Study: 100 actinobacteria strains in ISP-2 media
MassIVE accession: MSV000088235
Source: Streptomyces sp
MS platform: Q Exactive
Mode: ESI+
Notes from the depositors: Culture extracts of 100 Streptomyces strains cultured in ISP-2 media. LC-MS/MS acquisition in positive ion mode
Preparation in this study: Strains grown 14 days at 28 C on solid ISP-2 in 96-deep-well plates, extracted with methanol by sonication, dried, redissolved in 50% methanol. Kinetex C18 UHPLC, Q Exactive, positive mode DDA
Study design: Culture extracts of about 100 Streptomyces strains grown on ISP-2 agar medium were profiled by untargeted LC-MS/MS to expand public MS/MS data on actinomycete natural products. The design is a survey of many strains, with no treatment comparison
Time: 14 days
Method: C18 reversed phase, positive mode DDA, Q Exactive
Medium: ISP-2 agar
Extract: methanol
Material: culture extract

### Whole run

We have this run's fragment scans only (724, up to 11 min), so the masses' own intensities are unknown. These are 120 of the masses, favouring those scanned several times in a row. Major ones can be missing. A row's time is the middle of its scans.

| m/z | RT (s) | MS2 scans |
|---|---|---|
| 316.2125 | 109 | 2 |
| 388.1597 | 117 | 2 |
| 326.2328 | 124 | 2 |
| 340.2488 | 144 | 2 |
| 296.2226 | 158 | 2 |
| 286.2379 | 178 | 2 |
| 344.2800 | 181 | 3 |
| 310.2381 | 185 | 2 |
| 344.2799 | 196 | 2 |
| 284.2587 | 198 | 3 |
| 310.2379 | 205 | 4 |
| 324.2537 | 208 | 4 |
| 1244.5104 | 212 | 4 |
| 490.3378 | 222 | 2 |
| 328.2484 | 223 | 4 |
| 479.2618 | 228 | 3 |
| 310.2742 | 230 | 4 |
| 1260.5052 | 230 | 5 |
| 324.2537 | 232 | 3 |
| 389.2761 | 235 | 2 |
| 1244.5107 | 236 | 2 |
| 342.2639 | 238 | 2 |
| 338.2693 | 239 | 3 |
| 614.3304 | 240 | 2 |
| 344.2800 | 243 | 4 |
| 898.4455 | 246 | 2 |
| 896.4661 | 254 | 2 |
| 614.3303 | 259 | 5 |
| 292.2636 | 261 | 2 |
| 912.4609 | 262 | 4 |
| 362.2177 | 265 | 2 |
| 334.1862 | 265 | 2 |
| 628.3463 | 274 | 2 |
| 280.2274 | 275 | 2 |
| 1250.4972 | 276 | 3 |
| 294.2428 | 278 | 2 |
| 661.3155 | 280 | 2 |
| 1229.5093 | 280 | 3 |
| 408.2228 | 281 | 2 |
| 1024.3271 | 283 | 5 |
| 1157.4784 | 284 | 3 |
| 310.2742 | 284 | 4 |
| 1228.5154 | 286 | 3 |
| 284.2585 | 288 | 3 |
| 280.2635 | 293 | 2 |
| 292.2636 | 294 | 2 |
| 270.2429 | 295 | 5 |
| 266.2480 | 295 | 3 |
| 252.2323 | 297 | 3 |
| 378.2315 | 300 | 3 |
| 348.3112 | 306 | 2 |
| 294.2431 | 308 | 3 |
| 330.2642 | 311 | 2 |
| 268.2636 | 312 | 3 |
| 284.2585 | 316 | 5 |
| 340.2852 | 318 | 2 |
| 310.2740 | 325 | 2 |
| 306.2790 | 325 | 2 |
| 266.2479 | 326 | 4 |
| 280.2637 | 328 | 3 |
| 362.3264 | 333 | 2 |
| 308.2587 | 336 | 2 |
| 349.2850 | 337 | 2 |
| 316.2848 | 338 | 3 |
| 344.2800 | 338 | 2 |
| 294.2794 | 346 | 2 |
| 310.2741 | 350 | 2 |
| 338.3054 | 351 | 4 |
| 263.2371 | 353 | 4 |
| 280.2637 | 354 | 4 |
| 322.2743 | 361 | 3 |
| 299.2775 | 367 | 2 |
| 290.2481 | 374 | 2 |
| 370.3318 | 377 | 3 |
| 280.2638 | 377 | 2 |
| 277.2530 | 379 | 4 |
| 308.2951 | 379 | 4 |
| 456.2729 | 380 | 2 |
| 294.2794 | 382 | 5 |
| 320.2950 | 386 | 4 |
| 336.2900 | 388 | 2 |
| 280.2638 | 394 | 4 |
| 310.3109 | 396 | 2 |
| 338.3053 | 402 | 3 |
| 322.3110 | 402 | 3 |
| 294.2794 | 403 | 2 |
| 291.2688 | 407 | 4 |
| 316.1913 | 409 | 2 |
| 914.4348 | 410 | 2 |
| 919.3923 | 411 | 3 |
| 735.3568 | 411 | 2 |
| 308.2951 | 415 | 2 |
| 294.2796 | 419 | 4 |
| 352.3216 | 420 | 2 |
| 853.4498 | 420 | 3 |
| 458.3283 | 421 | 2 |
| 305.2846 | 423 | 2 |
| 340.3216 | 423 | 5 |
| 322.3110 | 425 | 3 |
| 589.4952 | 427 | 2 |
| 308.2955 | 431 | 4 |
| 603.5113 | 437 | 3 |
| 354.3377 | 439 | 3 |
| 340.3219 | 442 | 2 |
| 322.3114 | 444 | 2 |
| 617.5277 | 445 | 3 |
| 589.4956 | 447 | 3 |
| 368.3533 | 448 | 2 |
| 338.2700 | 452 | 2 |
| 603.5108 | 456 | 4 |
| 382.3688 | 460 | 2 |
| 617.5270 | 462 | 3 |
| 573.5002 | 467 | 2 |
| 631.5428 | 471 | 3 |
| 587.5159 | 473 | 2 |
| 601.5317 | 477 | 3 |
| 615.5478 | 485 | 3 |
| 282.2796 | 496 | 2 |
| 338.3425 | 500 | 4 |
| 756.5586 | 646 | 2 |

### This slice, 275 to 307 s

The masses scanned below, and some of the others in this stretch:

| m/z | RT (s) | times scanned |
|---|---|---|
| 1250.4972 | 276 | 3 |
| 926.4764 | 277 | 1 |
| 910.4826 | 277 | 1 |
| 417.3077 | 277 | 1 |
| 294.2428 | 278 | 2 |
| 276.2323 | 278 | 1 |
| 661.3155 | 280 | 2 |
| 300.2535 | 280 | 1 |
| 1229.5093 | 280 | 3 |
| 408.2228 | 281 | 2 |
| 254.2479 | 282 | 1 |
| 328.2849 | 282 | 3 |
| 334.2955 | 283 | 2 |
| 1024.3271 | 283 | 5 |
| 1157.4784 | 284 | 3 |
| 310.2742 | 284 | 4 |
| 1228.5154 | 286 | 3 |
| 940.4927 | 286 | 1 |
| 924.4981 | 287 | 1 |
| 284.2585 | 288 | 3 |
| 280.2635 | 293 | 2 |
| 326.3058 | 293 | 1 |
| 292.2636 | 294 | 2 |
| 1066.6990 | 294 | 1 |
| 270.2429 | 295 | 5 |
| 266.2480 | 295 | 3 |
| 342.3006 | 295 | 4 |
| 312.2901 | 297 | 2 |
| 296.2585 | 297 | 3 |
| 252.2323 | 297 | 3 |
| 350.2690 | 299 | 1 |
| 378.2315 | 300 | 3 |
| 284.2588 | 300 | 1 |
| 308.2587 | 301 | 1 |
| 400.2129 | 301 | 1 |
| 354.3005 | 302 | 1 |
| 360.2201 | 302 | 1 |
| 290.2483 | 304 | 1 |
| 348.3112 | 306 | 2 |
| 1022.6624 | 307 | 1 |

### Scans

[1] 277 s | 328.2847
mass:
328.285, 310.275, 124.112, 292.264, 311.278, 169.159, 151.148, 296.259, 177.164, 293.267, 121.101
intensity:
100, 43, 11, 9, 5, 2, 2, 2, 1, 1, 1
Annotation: Ion C19H38NO3+, likely [M+H]+ of C19H37NO3; structure open.
Peak formulas, by exact mass:
  124.112 C8H14N+
  151.148 C11H19+
  169.159 C11H21O+
  292.264 C19H34NO+
  310.275 C19H36NO2+
  328.285 precursor

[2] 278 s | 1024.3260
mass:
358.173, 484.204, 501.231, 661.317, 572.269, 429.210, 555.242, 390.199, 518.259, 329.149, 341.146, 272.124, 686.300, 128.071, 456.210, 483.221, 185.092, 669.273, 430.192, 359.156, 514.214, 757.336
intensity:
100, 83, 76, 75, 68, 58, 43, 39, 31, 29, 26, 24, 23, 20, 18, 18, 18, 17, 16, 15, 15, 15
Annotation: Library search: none. No formula scored well. Small ions: 128.071 C6H10NO2+.

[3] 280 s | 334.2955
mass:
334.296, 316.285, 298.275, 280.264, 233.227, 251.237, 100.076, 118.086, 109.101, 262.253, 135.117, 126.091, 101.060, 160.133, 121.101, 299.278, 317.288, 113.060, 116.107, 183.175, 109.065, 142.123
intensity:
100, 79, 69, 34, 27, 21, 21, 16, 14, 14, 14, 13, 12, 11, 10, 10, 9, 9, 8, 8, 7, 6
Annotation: Ion C18H40NO4+, likely [M+H]+ of C18H39NO4; structure open.
Peak formulas, by exact mass:
  100.076 C5H10NO+
  101.060 C5H9O2+
  109.065 C7H9O+
  109.101 C8H13+
  113.060 C6H9O2+
  116.107 C6H14NO+
  118.086 C5H12NO2+
  121.101 C9H13+
  126.091 C7H12NO+
  135.117 C10H15+
  142.123 C8H16NO+
  160.133 C8H18NO2+
  183.175 C12H23O+
  233.227 C17H29+
  251.237 C17H31O+
  262.253 C18H32N+
  280.264 C18H34NO+
  298.275 C18H36NO2+
  316.285 C18H38NO3+
  334.296 precursor

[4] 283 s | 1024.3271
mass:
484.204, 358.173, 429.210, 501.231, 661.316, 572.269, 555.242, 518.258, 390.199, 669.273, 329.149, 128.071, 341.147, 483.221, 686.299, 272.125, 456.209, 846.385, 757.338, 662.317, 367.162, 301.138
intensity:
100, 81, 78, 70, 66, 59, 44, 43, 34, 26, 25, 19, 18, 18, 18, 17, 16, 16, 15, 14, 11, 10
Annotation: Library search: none. No formula scored well. Small ions: 128.071 C6H10NO2+.

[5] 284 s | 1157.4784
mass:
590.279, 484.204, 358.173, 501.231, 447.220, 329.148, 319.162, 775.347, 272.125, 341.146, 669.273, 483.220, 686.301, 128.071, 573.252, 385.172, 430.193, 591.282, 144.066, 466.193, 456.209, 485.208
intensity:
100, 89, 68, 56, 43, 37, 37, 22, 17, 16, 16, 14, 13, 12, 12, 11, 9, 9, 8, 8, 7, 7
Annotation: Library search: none. No formula scored well. Small ions: 144.066 C6H10NO3+, 128.071 C6H10NO2+.

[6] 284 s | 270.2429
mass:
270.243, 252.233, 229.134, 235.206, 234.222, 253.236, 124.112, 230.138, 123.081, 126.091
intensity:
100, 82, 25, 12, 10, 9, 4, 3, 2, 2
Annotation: Ion C16H32NO2+, likely [M+H]+ of C16H31NO2; structure open.
Peak formulas, by exact mass:
  124.112 C8H14N+
  234.222 C16H28N+
  235.206 C16H27O+
  252.233 C16H30NO+
  270.243 precursor
Chance of each structure for C16H31NO2 [M+H]+:
  CCCCCCCC1CC(O)CC2(CCCCN2)O1 (in silico) 0.12
  not listed 0.88

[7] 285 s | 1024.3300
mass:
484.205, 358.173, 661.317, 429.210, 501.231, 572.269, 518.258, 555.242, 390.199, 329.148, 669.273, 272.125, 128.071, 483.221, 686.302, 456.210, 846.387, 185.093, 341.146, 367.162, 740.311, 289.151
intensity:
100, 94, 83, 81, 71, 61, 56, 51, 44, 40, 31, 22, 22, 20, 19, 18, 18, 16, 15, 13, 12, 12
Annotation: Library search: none. No formula scored well. Small ions: 128.071 C6H10NO2+.

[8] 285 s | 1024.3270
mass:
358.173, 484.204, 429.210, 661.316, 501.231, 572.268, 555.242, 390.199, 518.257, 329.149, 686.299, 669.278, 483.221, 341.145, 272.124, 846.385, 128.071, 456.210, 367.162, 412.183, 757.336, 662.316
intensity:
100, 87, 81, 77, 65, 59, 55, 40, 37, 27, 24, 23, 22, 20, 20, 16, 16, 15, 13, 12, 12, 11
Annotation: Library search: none. No formula scored well. Small ions: 128.071 C6H10NO2+.

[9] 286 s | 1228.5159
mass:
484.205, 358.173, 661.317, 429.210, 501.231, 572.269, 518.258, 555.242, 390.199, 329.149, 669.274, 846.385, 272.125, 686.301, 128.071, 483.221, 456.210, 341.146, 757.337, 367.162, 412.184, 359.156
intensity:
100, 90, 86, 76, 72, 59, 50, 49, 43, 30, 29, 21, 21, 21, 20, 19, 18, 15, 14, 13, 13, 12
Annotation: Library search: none. No formula scored well. Small ions: 128.071 C6H10NO2+.

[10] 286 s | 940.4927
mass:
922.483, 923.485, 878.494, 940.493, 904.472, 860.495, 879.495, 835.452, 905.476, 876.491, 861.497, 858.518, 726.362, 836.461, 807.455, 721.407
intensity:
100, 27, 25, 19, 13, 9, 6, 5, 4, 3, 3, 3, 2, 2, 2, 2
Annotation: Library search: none. No formula scored well. Neutral losses: H2O to 922.483, 2 H2O to 904.472.

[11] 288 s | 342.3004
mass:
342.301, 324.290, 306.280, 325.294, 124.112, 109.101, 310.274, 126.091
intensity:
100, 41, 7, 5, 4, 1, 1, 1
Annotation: Ion C20H40NO3+, likely [M+H]+ of C20H39NO3; structure open.
Peak formulas, by exact mass:
  124.112 C8H14N+
  306.280 C20H36NO+
  324.290 C20H38NO2+
  342.301 precursor

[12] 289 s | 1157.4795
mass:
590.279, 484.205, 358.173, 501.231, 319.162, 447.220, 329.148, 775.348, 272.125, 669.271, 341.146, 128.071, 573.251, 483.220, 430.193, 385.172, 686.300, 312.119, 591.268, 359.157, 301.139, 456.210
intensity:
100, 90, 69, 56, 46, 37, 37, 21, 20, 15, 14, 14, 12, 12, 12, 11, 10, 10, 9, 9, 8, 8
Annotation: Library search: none. No formula scored well. Small ions: 128.071 C6H10NO2+.

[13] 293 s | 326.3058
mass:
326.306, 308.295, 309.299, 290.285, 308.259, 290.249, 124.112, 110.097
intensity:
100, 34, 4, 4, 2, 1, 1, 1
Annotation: Ion C20H40NO2+, likely [M+H]+ of C20H39NO2; structure open.
Peak formulas, by exact mass:
  290.285 C20H36N+
  308.295 C20H38NO+
  326.306 precursor

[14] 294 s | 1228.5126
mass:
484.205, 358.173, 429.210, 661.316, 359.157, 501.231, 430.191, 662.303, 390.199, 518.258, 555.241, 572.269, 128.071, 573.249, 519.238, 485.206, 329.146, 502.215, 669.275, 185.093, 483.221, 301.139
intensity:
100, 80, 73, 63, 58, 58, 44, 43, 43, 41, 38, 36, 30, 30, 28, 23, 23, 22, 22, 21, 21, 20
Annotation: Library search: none. No formula scored well. Small ions: 128.071 C6H10NO2+.

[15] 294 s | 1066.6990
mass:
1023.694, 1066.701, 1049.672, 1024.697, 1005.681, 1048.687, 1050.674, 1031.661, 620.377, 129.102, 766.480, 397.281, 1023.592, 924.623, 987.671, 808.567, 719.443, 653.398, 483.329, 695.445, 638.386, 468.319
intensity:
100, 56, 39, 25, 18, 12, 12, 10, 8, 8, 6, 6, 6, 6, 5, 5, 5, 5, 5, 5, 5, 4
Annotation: Ion C50H92N13O12+, likely [M+H]+ of C50H91N13O12; structure open.
Peak formulas, by exact mass:
  129.102 C6H13N2O+
  987.671 C49H87N12O9+
  1005.681 C49H89N12O10+
  1023.694 C49H91N12O11+
  1031.661 C50H87N12O11+
  1048.687 C50H90N13O11+
  1049.672 C50H89N12O12+
  1066.701 precursor

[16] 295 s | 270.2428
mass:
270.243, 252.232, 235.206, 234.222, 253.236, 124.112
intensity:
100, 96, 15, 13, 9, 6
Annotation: Ion C16H32NO2+, likely [M+H]+ of C16H31NO2; structure open.
Peak formulas, by exact mass:
  124.112 C8H14N+
  234.222 C16H28N+
  235.206 C16H27O+
  252.232 C16H30NO+
  270.243 precursor
Chance of each structure for C16H31NO2 [M+H]+:
  CCCCCCCC1CC(O)CC2(CCCCN2)O1 (in silico) 0.12
  not listed 0.88

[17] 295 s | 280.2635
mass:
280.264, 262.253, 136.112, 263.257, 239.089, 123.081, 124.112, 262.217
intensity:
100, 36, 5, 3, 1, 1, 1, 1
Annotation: Ion C18H34NO+, likely [M+H]+ of C18H33NO; structure open.
Peak formulas, by exact mass:
  136.112 C9H14N+
  262.253 C18H32N+
  280.264 precursor
Chance of each structure for C18H33NO [M+H]+:
  CCCCCCC(C)C=C1CN2CCCC2C(C)(O)C1 0.17
  not listed 0.83

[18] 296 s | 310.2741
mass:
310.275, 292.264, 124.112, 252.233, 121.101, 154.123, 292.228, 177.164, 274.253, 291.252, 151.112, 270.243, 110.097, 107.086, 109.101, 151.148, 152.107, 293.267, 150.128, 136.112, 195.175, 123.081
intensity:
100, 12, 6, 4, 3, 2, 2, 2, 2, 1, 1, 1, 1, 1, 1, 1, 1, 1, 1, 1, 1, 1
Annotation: Composition C19H36NO2+; not identified further.
Peak formulas, by exact mass:
  107.086 C8H11+
  109.101 C8H13+
  110.097 C7H12N+
  121.101 C9H13+
  123.081 C8H11O+
  124.112 C8H14N+
  136.112 C9H14N+
  150.128 C10H16N+
  151.112 C10H15O+
  151.148 C11H19+
  152.107 C9H14NO+
  154.123 C9H16NO+
  177.164 C13H21+
  195.175 C13H23O+
  252.233 C16H30NO+
  270.243 C16H32NO2+
  274.253 C19H32N+
  292.264 C19H34NO+
  310.275 precursor

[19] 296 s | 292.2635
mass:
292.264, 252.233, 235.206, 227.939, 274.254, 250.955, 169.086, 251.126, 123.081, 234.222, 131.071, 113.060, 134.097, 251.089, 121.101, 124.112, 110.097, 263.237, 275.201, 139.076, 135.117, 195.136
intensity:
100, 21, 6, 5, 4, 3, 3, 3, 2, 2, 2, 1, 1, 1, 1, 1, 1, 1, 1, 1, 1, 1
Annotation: Composition C19H34NO+; not identified further.
Peak formulas, by exact mass:
  110.097 C7H12N+
  121.101 C9H13+
  123.081 C8H11O+
  124.112 C8H14N+
  134.097 C9H12N+
  135.117 C10H15+
  234.222 C16H28N+
  235.206 C16H27O+
  252.233 C16H30NO+
  263.237 C18H31O+
  274.254 C19H32N+
  292.264 precursor

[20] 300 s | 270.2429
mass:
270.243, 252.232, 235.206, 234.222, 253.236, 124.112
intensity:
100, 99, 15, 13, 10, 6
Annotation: Ion C16H32NO2+, likely [M+H]+ of C16H31NO2; structure open.
Peak formulas, by exact mass:
  124.112 C8H14N+
  234.222 C16H28N+
  235.206 C16H27O+
  252.232 C16H30NO+
  270.243 precursor
Chance of each structure for C16H31NO2 [M+H]+:
  CCCCCCCC1CC(O)CC2(CCCCN2)O1 (in silico) 0.12
  not listed 0.88

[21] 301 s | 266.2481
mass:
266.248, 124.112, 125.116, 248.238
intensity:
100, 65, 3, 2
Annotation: Composition C17H32NO+; not identified further.
Peak formulas, by exact mass:
  124.112 C8H14N+
  266.248 precursor

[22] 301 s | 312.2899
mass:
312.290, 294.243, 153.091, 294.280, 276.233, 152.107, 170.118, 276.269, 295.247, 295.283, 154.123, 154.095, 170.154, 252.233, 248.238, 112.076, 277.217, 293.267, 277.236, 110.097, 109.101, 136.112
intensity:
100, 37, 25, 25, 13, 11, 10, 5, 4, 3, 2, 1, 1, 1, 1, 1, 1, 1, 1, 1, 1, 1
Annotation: Ion C19H38NO2+, likely [M+H]+ of C19H37NO2; structure open.
Peak formulas, by exact mass:
  152.107 C9H14NO+
  153.091 C9H13O2+
  154.123 C9H16NO+
  170.118 C9H16NO2+
  276.269 C19H34N+
  294.280 C19H36NO+
  312.290 precursor

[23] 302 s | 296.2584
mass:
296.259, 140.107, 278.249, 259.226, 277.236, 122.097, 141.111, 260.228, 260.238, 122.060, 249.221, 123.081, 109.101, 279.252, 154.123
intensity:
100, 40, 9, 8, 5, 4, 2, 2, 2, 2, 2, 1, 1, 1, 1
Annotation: Composition C18H34NO2+; not identified further.
Peak formulas, by exact mass:
  122.060 C7H8NO+
  122.097 C8H12N+
  140.107 C8H14NO+
  249.221 C17H29O+
  260.238 C18H30N+
  278.249 C18H32NO+
  296.259 precursor

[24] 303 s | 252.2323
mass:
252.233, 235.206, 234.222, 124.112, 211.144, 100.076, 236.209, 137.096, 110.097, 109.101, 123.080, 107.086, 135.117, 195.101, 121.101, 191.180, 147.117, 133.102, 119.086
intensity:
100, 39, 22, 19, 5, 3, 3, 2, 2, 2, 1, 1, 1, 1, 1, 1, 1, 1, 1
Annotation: This mass peaks at the same time as that of scan 6, and the two masses fit one molecule, C16H31NO2, as [M+H]+ there and [M+H-H2O]+ here. The ion is then C16H30NO+.
Peak formulas, by exact mass:
  100.076 C5H10NO+
  109.101 C8H13+
  110.097 C7H12N+
  124.112 C8H14N+
  137.096 C9H13O+
  234.222 C16H28N+
  235.206 C16H27O+
  252.233 precursor

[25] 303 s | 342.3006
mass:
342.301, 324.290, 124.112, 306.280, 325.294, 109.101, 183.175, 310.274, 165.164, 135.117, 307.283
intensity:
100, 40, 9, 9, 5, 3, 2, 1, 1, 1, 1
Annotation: Composition C20H40NO3+; not identified further.
Peak formulas, by exact mass:
  109.101 C8H13+
  124.112 C8H14N+
  183.175 C12H23O+
  306.280 C20H36NO+
  324.290 C20H38NO2+
  342.301 precursor

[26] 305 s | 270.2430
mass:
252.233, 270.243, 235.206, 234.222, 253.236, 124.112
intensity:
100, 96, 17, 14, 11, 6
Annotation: Ion C16H32NO2+, likely [M+H]+ of C16H31NO2; structure open.
Peak formulas, by exact mass:
  124.112 C8H14N+
  234.222 C16H28N+
  235.206 C16H27O+
  252.233 C16H30NO+
  270.243 precursor
Chance of each structure for C16H31NO2 [M+H]+:
  CCCCCCCC1CC(O)CC2(CCCCN2)O1 (in silico) 0.12
  not listed 0.88

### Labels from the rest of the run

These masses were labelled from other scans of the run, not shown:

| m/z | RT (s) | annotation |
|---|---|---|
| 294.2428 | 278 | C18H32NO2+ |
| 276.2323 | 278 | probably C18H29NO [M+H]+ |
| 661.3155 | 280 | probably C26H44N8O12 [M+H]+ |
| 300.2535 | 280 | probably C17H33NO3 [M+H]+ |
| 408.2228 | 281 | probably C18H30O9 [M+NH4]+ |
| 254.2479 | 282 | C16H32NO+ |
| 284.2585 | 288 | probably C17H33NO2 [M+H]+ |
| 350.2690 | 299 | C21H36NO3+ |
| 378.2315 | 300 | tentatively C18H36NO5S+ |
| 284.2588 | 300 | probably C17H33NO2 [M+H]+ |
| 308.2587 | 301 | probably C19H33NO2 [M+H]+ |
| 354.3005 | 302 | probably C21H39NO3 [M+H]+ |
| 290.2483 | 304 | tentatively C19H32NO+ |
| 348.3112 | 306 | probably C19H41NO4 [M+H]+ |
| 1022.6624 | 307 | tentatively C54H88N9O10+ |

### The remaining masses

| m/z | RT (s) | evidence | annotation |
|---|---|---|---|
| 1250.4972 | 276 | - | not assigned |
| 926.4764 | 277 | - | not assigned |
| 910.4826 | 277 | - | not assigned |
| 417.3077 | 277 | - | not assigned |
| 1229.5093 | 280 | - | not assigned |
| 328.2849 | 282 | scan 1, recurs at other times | probably C19H37NO3 [M+H]+ (perhaps background, or a peak's tail) |
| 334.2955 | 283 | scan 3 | probably C18H39NO4 [M+H]+ |
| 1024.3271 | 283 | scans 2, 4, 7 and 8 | not assigned |
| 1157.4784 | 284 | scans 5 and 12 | not assigned |
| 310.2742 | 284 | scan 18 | C19H36NO2+ |
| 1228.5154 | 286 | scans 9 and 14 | not assigned |
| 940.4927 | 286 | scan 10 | not assigned |
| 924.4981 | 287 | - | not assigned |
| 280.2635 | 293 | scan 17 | probably C18H33NO [M+H]+ |
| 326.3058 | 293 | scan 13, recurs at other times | probably C20H39NO2 [M+H]+ (perhaps background, or a peak's tail) |
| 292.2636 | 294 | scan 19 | C19H34NO+ |
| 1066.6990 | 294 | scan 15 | probably C50H91N13O12 [M+H]+ |
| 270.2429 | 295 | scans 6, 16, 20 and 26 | probably C16H31NO2 [M+H]+ |
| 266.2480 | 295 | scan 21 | C17H32NO+ |
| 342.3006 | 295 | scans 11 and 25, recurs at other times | probably C20H39NO3 [M+H]+ (perhaps background, or a peak's tail) |
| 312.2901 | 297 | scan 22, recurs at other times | probably C19H37NO2 [M+H]+ (perhaps background, or a peak's tail) |
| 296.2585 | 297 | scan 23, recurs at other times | C18H34NO2+ (perhaps background, or a peak's tail) |
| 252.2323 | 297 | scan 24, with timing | probably [M+H-H2O]+ of the molecule that gives 270.2429 (C16H31NO2) |
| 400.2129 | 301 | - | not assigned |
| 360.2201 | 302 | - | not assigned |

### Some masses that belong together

- At 295 s, 2 masses probably come from one molecule, C16H31NO2: 270.2429 [M+H]+ and 252.2323 [M+H-H2O]+.